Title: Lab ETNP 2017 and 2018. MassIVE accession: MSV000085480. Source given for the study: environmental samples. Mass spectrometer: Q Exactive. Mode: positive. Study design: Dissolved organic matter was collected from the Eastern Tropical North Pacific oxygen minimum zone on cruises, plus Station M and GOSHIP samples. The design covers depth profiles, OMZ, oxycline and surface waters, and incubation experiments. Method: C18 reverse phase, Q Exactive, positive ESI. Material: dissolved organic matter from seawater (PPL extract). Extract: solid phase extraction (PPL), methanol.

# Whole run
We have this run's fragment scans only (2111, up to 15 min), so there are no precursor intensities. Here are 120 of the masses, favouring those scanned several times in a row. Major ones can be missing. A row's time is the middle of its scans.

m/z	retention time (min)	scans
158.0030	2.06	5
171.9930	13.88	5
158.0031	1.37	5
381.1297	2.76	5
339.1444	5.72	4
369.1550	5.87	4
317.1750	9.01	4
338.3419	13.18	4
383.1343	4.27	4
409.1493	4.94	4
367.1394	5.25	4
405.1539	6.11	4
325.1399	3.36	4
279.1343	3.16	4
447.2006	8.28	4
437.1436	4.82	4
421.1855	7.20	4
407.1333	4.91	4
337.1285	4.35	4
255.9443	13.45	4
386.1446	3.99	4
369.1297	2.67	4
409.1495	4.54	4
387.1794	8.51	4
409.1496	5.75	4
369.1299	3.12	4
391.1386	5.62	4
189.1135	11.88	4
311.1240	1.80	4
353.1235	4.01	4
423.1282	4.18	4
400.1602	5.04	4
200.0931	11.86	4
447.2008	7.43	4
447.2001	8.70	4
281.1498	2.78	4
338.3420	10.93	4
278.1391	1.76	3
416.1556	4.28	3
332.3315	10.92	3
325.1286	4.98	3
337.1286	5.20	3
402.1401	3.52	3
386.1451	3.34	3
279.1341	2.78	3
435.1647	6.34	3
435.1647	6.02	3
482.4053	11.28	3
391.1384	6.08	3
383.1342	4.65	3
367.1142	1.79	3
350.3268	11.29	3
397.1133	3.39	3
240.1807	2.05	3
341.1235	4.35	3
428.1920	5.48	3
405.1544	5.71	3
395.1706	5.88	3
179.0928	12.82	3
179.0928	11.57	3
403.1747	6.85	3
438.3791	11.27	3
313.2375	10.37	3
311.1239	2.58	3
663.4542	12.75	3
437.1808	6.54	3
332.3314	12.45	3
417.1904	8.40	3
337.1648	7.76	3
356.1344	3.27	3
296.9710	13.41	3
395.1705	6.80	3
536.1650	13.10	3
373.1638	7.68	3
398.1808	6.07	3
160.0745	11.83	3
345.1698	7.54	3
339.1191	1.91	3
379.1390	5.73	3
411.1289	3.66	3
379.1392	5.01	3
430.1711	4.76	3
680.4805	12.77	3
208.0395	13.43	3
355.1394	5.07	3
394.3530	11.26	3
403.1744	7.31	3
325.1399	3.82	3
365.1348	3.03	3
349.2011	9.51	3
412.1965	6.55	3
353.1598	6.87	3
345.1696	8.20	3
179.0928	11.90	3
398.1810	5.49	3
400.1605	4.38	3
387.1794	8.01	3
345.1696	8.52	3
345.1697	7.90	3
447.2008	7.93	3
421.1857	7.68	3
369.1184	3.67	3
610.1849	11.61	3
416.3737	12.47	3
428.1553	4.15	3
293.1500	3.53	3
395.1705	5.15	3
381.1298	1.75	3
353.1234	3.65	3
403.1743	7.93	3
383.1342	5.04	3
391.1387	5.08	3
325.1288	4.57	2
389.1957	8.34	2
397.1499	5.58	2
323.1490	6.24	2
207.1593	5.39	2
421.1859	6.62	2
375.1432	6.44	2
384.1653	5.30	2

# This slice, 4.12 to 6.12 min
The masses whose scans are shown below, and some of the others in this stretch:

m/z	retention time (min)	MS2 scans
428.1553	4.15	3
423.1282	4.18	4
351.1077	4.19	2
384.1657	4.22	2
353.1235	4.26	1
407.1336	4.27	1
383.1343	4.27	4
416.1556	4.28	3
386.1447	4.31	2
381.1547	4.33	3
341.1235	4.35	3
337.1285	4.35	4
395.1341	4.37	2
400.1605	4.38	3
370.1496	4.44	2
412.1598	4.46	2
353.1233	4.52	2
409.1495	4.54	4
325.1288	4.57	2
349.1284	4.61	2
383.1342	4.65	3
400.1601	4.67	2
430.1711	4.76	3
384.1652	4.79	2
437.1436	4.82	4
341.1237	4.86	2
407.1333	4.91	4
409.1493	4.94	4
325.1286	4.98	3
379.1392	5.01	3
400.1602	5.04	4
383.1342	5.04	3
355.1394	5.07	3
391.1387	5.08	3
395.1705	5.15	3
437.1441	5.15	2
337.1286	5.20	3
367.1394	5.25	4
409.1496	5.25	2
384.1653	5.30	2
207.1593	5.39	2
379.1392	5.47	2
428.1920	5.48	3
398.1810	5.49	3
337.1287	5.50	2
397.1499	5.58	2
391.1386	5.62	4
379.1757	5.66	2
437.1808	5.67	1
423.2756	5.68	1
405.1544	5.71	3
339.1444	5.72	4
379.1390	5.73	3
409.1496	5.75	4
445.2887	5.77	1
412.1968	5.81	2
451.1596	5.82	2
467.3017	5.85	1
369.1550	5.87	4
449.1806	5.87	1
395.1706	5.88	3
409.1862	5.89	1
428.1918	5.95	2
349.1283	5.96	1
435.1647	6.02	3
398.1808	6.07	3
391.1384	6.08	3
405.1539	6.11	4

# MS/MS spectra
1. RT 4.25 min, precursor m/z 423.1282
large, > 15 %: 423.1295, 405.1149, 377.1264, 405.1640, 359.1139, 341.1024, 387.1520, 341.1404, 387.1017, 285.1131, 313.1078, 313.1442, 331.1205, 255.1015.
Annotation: Reads as metal adduct ion. (p = 0.65)

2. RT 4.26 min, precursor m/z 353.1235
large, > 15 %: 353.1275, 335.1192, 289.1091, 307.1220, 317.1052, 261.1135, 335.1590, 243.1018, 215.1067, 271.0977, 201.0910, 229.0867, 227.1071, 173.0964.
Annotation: No formula scored well. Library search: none.

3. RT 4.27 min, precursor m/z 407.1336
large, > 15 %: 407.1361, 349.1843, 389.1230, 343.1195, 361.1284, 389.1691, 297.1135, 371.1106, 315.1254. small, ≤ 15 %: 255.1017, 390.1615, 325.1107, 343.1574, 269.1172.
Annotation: Ion formula probably C20H23O9+. A better scan would help confirm this. (p = 0.85).
Assigned peaks:
  255.1017 = C16H15O3+
  269.1172 = C17H17O3+
  297.1135 = C18H17O4+
  361.1284 = C19H21O7+ (loss of CH2O2)
  389.1230 = C20H21O8+ (loss of H2O)
  407.1361 = C20H23O9+ precursor

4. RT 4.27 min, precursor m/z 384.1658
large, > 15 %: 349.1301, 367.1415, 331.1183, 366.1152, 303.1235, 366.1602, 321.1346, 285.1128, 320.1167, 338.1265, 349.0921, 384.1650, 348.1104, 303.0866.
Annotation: The ion is C18H26NO8+.

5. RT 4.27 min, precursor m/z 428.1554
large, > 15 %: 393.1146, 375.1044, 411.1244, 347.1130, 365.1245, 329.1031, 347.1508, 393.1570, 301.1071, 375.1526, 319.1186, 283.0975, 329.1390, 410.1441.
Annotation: The ion is C19H26NO10+. (p = 0.99).
Assigned peaks:
  283.0975 = C17H15O4+
  301.1071 = C17H17O5+
  319.1186 = C17H19O6+
  329.1031 = C18H17O6+
  347.1130 = C18H19O7+
  365.1245 = C18H21O8+ (loss of CH5NO2)
  375.1526 = C16H25NO9+•
  410.1441 = C19H24NO9+ (loss of H2O)

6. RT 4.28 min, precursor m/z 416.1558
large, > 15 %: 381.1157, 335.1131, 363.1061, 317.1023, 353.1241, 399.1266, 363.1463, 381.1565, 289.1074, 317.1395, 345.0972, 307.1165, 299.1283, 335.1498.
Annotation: Ion C18H26NO10+, likely [M+NH4]+ of C18H22O10; structure open. (p = 0.99).
Assigned peaks:
  289.1074 = C16H17O5+
  317.1023 = C17H17O6+
  335.1131 = C17H19O7+
  345.0972 = C18H17O7+
  353.1241 = C17H21O8+ (loss of CH5NO2)

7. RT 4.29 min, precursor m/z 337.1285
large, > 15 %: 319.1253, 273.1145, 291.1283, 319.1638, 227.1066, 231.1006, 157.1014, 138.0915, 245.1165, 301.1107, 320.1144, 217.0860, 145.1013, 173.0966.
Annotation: Fragments with one fitting formula: 157.1014 C12H13+, 145.1013 C11H13+, 138.0915 C8H12NO+. No formula scored well. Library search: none.

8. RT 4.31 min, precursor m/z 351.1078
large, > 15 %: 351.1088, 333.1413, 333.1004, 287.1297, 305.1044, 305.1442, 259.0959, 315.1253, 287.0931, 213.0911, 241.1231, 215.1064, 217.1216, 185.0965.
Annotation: Ion formula probably C17H19O8+. Possibly formed in the source. (p = 0.87).
Assigned peaks:
  185.0965 = C13H13O+
  213.0911 = C14H13O2+
  215.1064 = C14H15O2+
  259.0959 = C15H15O4+ (loss of C2H4O4)
  351.1088 = C17H19O8+ precursor

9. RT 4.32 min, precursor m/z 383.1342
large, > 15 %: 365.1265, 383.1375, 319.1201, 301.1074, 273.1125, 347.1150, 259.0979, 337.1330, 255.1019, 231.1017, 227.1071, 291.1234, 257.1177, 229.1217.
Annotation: No formula scored well. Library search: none.

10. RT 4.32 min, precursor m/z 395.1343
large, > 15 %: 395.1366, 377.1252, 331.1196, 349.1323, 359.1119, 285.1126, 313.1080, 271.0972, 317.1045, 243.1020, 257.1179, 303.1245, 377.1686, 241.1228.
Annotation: No formula scored well. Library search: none.

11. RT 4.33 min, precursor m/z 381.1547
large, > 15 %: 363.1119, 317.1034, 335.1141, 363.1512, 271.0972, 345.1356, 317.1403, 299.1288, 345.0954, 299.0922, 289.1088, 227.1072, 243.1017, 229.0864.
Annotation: Mass differences fit C2H6O to 335.1141. No formula scored well. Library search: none.

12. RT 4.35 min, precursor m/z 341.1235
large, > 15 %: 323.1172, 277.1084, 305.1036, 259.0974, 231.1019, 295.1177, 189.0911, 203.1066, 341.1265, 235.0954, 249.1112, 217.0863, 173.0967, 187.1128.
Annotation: Ion C16H21O8+, likely [M+H]+ of C16H20O8; structure open. (p = 0.95).
Assigned peaks:
  173.0967 = C12H13O+
  187.1128 = C13H15O+
  189.0911 = C12H13O2+
  203.1066 = C13H15O2+
  217.0863 = C13H13O3+
  231.1019 = C14H15O3+
  259.0974 = C15H15O4+
  295.1177 = C15H19O6+ (loss of CH2O2)
  341.1265 = C16H21O8+ precursor

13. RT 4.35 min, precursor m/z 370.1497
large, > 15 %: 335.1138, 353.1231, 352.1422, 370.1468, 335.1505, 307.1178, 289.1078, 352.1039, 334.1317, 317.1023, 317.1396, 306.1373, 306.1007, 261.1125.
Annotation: Mass differences fit NH3 to 353.1231, H2O + NH3 to 335.1138. No formula scored well. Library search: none.

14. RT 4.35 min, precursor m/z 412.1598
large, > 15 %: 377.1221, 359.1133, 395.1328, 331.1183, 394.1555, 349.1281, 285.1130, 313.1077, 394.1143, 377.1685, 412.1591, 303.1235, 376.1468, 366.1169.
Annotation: Ion C19H26NO9+, likely [M+NH4]+ of C19H22O9; structure open. (p = 0.93).
Assigned peaks:
  285.1130 = C17H17O4+
  303.1235 = C17H19O5+
  313.1077 = C18H17O5+
  331.1183 = C18H19O6+
  349.1281 = C18H21O7+ (loss of CH5NO2)
  359.1133 = C19H19O7+ (loss of 2 H2O + NH3)
  395.1328 = C19H23O9+ (loss of NH3)
  412.1591 = C19H26NO9+ precursor

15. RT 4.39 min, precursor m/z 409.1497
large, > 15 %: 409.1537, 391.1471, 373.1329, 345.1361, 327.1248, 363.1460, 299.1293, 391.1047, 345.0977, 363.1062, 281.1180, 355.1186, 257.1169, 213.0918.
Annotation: Mass differences fit 3 H2O to 355.1186. No formula scored well. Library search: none.

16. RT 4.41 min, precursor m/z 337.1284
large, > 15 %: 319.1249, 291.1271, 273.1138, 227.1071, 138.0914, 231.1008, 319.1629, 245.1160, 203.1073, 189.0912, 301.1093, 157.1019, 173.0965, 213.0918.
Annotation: Fragments with one fitting formula: 157.1019 C12H13+, 138.0914 C8H12NO+. No formula scored well. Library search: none.

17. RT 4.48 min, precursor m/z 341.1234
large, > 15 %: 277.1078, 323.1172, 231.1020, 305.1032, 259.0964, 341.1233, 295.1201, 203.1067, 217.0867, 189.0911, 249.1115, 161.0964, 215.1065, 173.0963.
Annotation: Ion C16H21O8+, likely [M+H]+ of C16H20O8; structure open. (p = 0.94).
Assigned peaks:
  161.0964 = C11H13O+
  173.0963 = C12H13O+
  189.0911 = C12H13O2+
  203.1067 = C13H15O2+
  215.1065 = C14H15O2+
  217.0867 = C13H13O3+
  231.1020 = C14H15O3+
  249.1115 = C14H17O4+ (loss of C2H4O4)
  259.0964 = C15H15O4+
  277.1078 = C15H17O5+ (loss of CH2O2 + H2O)
  305.1032 = C16H17O6+ (loss of 2 H2O)
  341.1233 = C16H21O8+ precursor

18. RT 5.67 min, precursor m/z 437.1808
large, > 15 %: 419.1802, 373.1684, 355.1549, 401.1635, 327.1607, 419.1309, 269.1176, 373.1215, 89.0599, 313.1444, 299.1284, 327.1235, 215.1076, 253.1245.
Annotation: Ion C22H29O9+, likely [M+H]+ of C22H28O9; structure open. A better scan would help confirm this. (p = 0.78).
Possible structures for C22H28O9 [M+H]+ (probability):
  0.21 holocanthone, CC(=O)OC1C(=O)OC2CC3C(C)=CC(=O)C(O)C3(C)C3C4(O)OCC23C1C(C)C4O
  0.79 something else
Assigned peaks:
  89.0599 = C4H9O2+
  215.1076 = C14H15O2+
  269.1176 = C17H17O3+
  299.1284 = C18H19O4+
  313.1444 = C19H21O4+
  327.1235 = C19H19O5+
  355.1549 = C21H23O5+

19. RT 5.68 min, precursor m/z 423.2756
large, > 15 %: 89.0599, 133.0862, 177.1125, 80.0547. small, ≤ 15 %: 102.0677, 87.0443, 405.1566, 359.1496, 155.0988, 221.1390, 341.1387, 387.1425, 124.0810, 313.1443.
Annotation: Fragments with one fitting formula: 133.0862 C6H13O3+, 89.0599 C4H9O2+, 87.0443 C4H7O2+. Possible markers: 133.0862 (polyethylene glycol unit), 89.0599 (polyethylene glycol unit). No formula scored well. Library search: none.

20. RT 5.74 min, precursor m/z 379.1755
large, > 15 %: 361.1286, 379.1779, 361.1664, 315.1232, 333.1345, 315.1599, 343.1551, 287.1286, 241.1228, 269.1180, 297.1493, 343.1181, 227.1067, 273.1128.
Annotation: Ion C20H27O7+, likely [M+H]+ of C20H26O7; structure open. (p = 0.93).
Assigned peaks:
  227.1067 = C15H15O2+
  241.1228 = C16H17O2+
  269.1180 = C17H17O3+
  273.1128 = C16H17O4+
  287.1286 = C17H19O4+ (loss of C3H8O3)
  297.1493 = C19H21O3+
  315.1232 = C18H19O5+
  315.1599 = C19H23O4+ (loss of CH2O2 + H2O)
  333.1345 = C18H21O6+ (loss of C2H6O)
  343.1551 = C20H23O5+ (loss of 2 H2O)
  379.1779 = C20H27O7+ precursor

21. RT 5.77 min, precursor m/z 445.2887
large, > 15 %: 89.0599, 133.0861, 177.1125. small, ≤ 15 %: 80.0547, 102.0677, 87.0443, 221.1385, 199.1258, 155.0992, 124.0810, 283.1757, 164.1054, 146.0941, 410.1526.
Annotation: Fragments with one fitting formula: 133.0861 C6H13O3+, 89.0599 C4H9O2+, 87.0443 C4H7O2+. Possible markers: 133.0861 (polyethylene glycol unit), 89.0599 (polyethylene glycol unit). No formula scored well. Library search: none.

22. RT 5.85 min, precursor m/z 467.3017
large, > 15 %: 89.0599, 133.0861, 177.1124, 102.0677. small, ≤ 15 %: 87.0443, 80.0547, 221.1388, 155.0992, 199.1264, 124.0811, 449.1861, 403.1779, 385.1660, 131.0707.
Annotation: Fragments with one fitting formula: 133.0861 C6H13O3+, 89.0599 C4H9O2+, 87.0443 C4H7O2+. Possible markers: 133.0861 (polyethylene glycol unit), 89.0599 (polyethylene glycol unit). Candidate ion formulas, none certain: C26H43O7+ 0.16. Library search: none.

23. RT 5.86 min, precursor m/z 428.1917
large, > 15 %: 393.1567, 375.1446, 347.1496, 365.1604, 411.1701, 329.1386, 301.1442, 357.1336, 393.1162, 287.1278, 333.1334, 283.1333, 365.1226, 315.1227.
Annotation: The ion is C20H30NO9+. (p = 1.00).
Assigned peaks:
  283.1333 = C18H19O3+
  287.1278 = C17H19O4+
  301.1442 = C18H21O4+
  315.1227 = C18H19O5+
  329.1386 = C19H21O5+
  333.1334 = C18H21O6+
  347.1496 = C19H23O6+
  357.1336 = C20H21O6+
  365.1226 = C18H21O8+
  365.1604 = C19H25O7+ (loss of CH5NO2)
  375.1446 = C20H23O7+ (loss of 2 H2O + NH3)

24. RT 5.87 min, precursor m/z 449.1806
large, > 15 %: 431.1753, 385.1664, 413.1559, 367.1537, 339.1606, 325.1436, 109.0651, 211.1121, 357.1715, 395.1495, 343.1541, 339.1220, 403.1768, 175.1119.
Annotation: Ion formula probably C23H29O9+. (p = 0.85).
Assigned peaks:
  109.0651 = C7H9O+
  175.1119 = C12H15O+
  211.1121 = C15H15O+
  325.1436 = C20H21O4+
  339.1220 = C20H19O5+
  339.1606 = C21H23O4+
  343.1541 = C20H23O5+
  367.1537 = C22H23O5+
  395.1495 = C23H23O6+ (loss of 3 H2O)
  403.1768 = C22H27O7+ (loss of CH2O2)

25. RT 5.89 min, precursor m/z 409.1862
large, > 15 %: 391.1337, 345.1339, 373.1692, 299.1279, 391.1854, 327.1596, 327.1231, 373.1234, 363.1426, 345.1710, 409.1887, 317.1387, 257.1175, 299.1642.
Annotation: Ion C21H29O8+, likely [M+H]+ of C21H28O8; structure open. (p = 0.93).
Assigned peaks:
  257.1175 = C16H17O3+
  299.1279 = C18H19O4+
  299.1642 = C19H23O3+
  317.1387 = C18H21O5+ (loss of C3H8O3)
  327.1231 = C19H19O5+
  327.1596 = C20H23O4+
  345.1339 = C19H21O6+
  345.1710 = C20H25O5+ (loss of CH2O2 + H2O)
  409.1887 = C21H29O8+ precursor

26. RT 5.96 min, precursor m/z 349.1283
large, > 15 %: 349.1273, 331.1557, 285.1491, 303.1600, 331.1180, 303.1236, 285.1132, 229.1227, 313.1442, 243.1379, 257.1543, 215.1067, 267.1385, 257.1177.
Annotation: Ion C18H21O7+, likely [M+H]+ of C18H20O7; structure open. (p = 0.80).
Assigned peaks:
  215.1067 = C14H15O2+
  229.1227 = C15H17O2+
  243.1379 = C16H19O2+
  257.1177 = C16H17O3+ (loss of C2H4O4)
  285.1132 = C17H17O4+ (loss of CH2O2 + H2O)
  303.1236 = C17H19O5+ (loss of CH2O2)
  331.1180 = C18H19O6+ (loss of H2O)
  349.1273 = C18H21O7+ precursor

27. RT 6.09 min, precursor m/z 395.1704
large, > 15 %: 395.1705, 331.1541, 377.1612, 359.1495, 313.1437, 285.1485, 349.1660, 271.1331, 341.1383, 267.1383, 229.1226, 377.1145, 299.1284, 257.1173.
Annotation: Ion C20H27O8+, likely [M+H]+ of C20H26O8; structure open. (p = 0.96). Class: Prenol lipids.
Assigned peaks:
  229.1226 = C15H17O2+
  257.1173 = C16H17O3+
  267.1383 = C18H19O2+
  271.1331 = C17H19O3+
  285.1485 = C18H21O3+
  299.1284 = C18H19O4+
  313.1437 = C19H21O4+
  331.1541 = C19H23O5+ (loss of CH2O2 + H2O)
  341.1383 = C20H21O5+ (loss of 3 H2O)
  349.1660 = C19H25O6+ (loss of CH2O2)
  359.1495 = C20H23O6+ (loss of 2 H2O)
  377.1612 = C20H25O7+ (loss of H2O)
  395.1705 = C20H27O8+ precursor

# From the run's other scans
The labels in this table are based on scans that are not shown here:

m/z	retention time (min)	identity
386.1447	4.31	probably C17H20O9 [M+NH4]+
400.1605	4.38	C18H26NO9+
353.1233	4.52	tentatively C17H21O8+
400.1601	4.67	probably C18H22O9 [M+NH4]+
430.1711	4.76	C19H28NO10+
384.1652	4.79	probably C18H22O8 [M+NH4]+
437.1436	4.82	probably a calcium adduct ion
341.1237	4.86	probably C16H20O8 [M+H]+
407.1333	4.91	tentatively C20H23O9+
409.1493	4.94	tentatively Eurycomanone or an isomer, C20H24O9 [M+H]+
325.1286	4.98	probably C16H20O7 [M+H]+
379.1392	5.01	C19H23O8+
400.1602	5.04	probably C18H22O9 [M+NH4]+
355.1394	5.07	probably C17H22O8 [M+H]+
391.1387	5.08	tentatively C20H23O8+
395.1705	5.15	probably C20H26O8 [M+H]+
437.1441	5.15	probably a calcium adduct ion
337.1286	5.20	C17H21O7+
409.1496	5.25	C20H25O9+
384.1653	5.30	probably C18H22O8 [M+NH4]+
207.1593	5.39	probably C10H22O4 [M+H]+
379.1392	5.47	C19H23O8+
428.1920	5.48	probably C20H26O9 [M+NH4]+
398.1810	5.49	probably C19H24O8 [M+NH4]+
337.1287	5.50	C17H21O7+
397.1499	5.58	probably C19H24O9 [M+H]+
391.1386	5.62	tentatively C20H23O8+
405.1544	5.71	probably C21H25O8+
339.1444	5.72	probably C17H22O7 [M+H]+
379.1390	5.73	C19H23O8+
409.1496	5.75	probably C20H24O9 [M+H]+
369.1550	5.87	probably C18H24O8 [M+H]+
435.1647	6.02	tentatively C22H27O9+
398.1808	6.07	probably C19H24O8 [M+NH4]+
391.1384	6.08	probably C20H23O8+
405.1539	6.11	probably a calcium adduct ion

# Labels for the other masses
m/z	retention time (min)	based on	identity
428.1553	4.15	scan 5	C19H26NO10+
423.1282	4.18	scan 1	probably a metal adduct ion
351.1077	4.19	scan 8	tentatively C17H19O8+
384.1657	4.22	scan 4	probably C18H26NO8+
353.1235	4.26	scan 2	no label
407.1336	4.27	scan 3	tentatively C20H23O9+
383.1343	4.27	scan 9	no label
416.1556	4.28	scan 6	probably C18H22O10 [M+NH4]+
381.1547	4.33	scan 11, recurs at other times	no label (perhaps background, or a peak's tail)
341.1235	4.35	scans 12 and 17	probably C16H20O8 [M+H]+
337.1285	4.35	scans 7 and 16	no label
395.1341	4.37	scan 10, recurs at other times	no label (perhaps background, or a peak's tail)
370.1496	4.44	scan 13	no label
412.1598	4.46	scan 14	probably C19H22O9 [M+NH4]+
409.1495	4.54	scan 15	no label
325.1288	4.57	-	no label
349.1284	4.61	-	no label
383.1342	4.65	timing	probably [M+H]+ of the molecule that gives 400.1601 (C18H22O9)
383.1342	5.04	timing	probably [M+H]+ of the molecule that gives 400.1602 (C18H22O9)
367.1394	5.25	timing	probably [M+H]+ of the molecule that gives 384.1653 (C18H22O8)
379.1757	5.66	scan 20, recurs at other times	probably C20H26O7 [M+H]+ (perhaps background, or a peak's tail)
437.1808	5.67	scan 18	probably C22H28O9 [M+H]+
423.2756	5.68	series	probably a PEG-type polymer or detergent, in a series 44.026 Da apart in neutral mass
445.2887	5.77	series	probably a PEG-type polymer or detergent, in a series 44.026 Da apart in neutral mass
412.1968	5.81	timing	probably [M+NH4]+ of the molecule that gives 395.1706 (C20H26O8)
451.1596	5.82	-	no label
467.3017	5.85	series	probably a PEG-type polymer or detergent, in a series 44.026 Da apart in neutral mass
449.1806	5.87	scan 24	tentatively C23H29O9+
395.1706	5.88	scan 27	probably C20H26O8 [M+H]+
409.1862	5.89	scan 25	probably C21H28O8 [M+H]+
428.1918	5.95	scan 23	C20H30NO9+
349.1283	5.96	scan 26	probably C18H20O7 [M+H]+

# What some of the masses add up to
- At 4.67 min, 2 masses probably come from one molecule, C18H22O9: 400.1601 [M+NH4]+ and 383.1342 [M+H]+.
- At 5.04 min, 2 masses probably come from one molecule, C18H22O9: 400.1602 [M+NH4]+ and 383.1342 [M+H]+.
- At 5.30 min, 2 masses probably come from one molecule, C18H22O8: 384.1653 [M+NH4]+ and 367.1394 [M+H]+.
- At 5.88 min, 2 masses probably come from one molecule, C20H26O8: 395.1706 [M+H]+ and 412.1968 [M+NH4]+.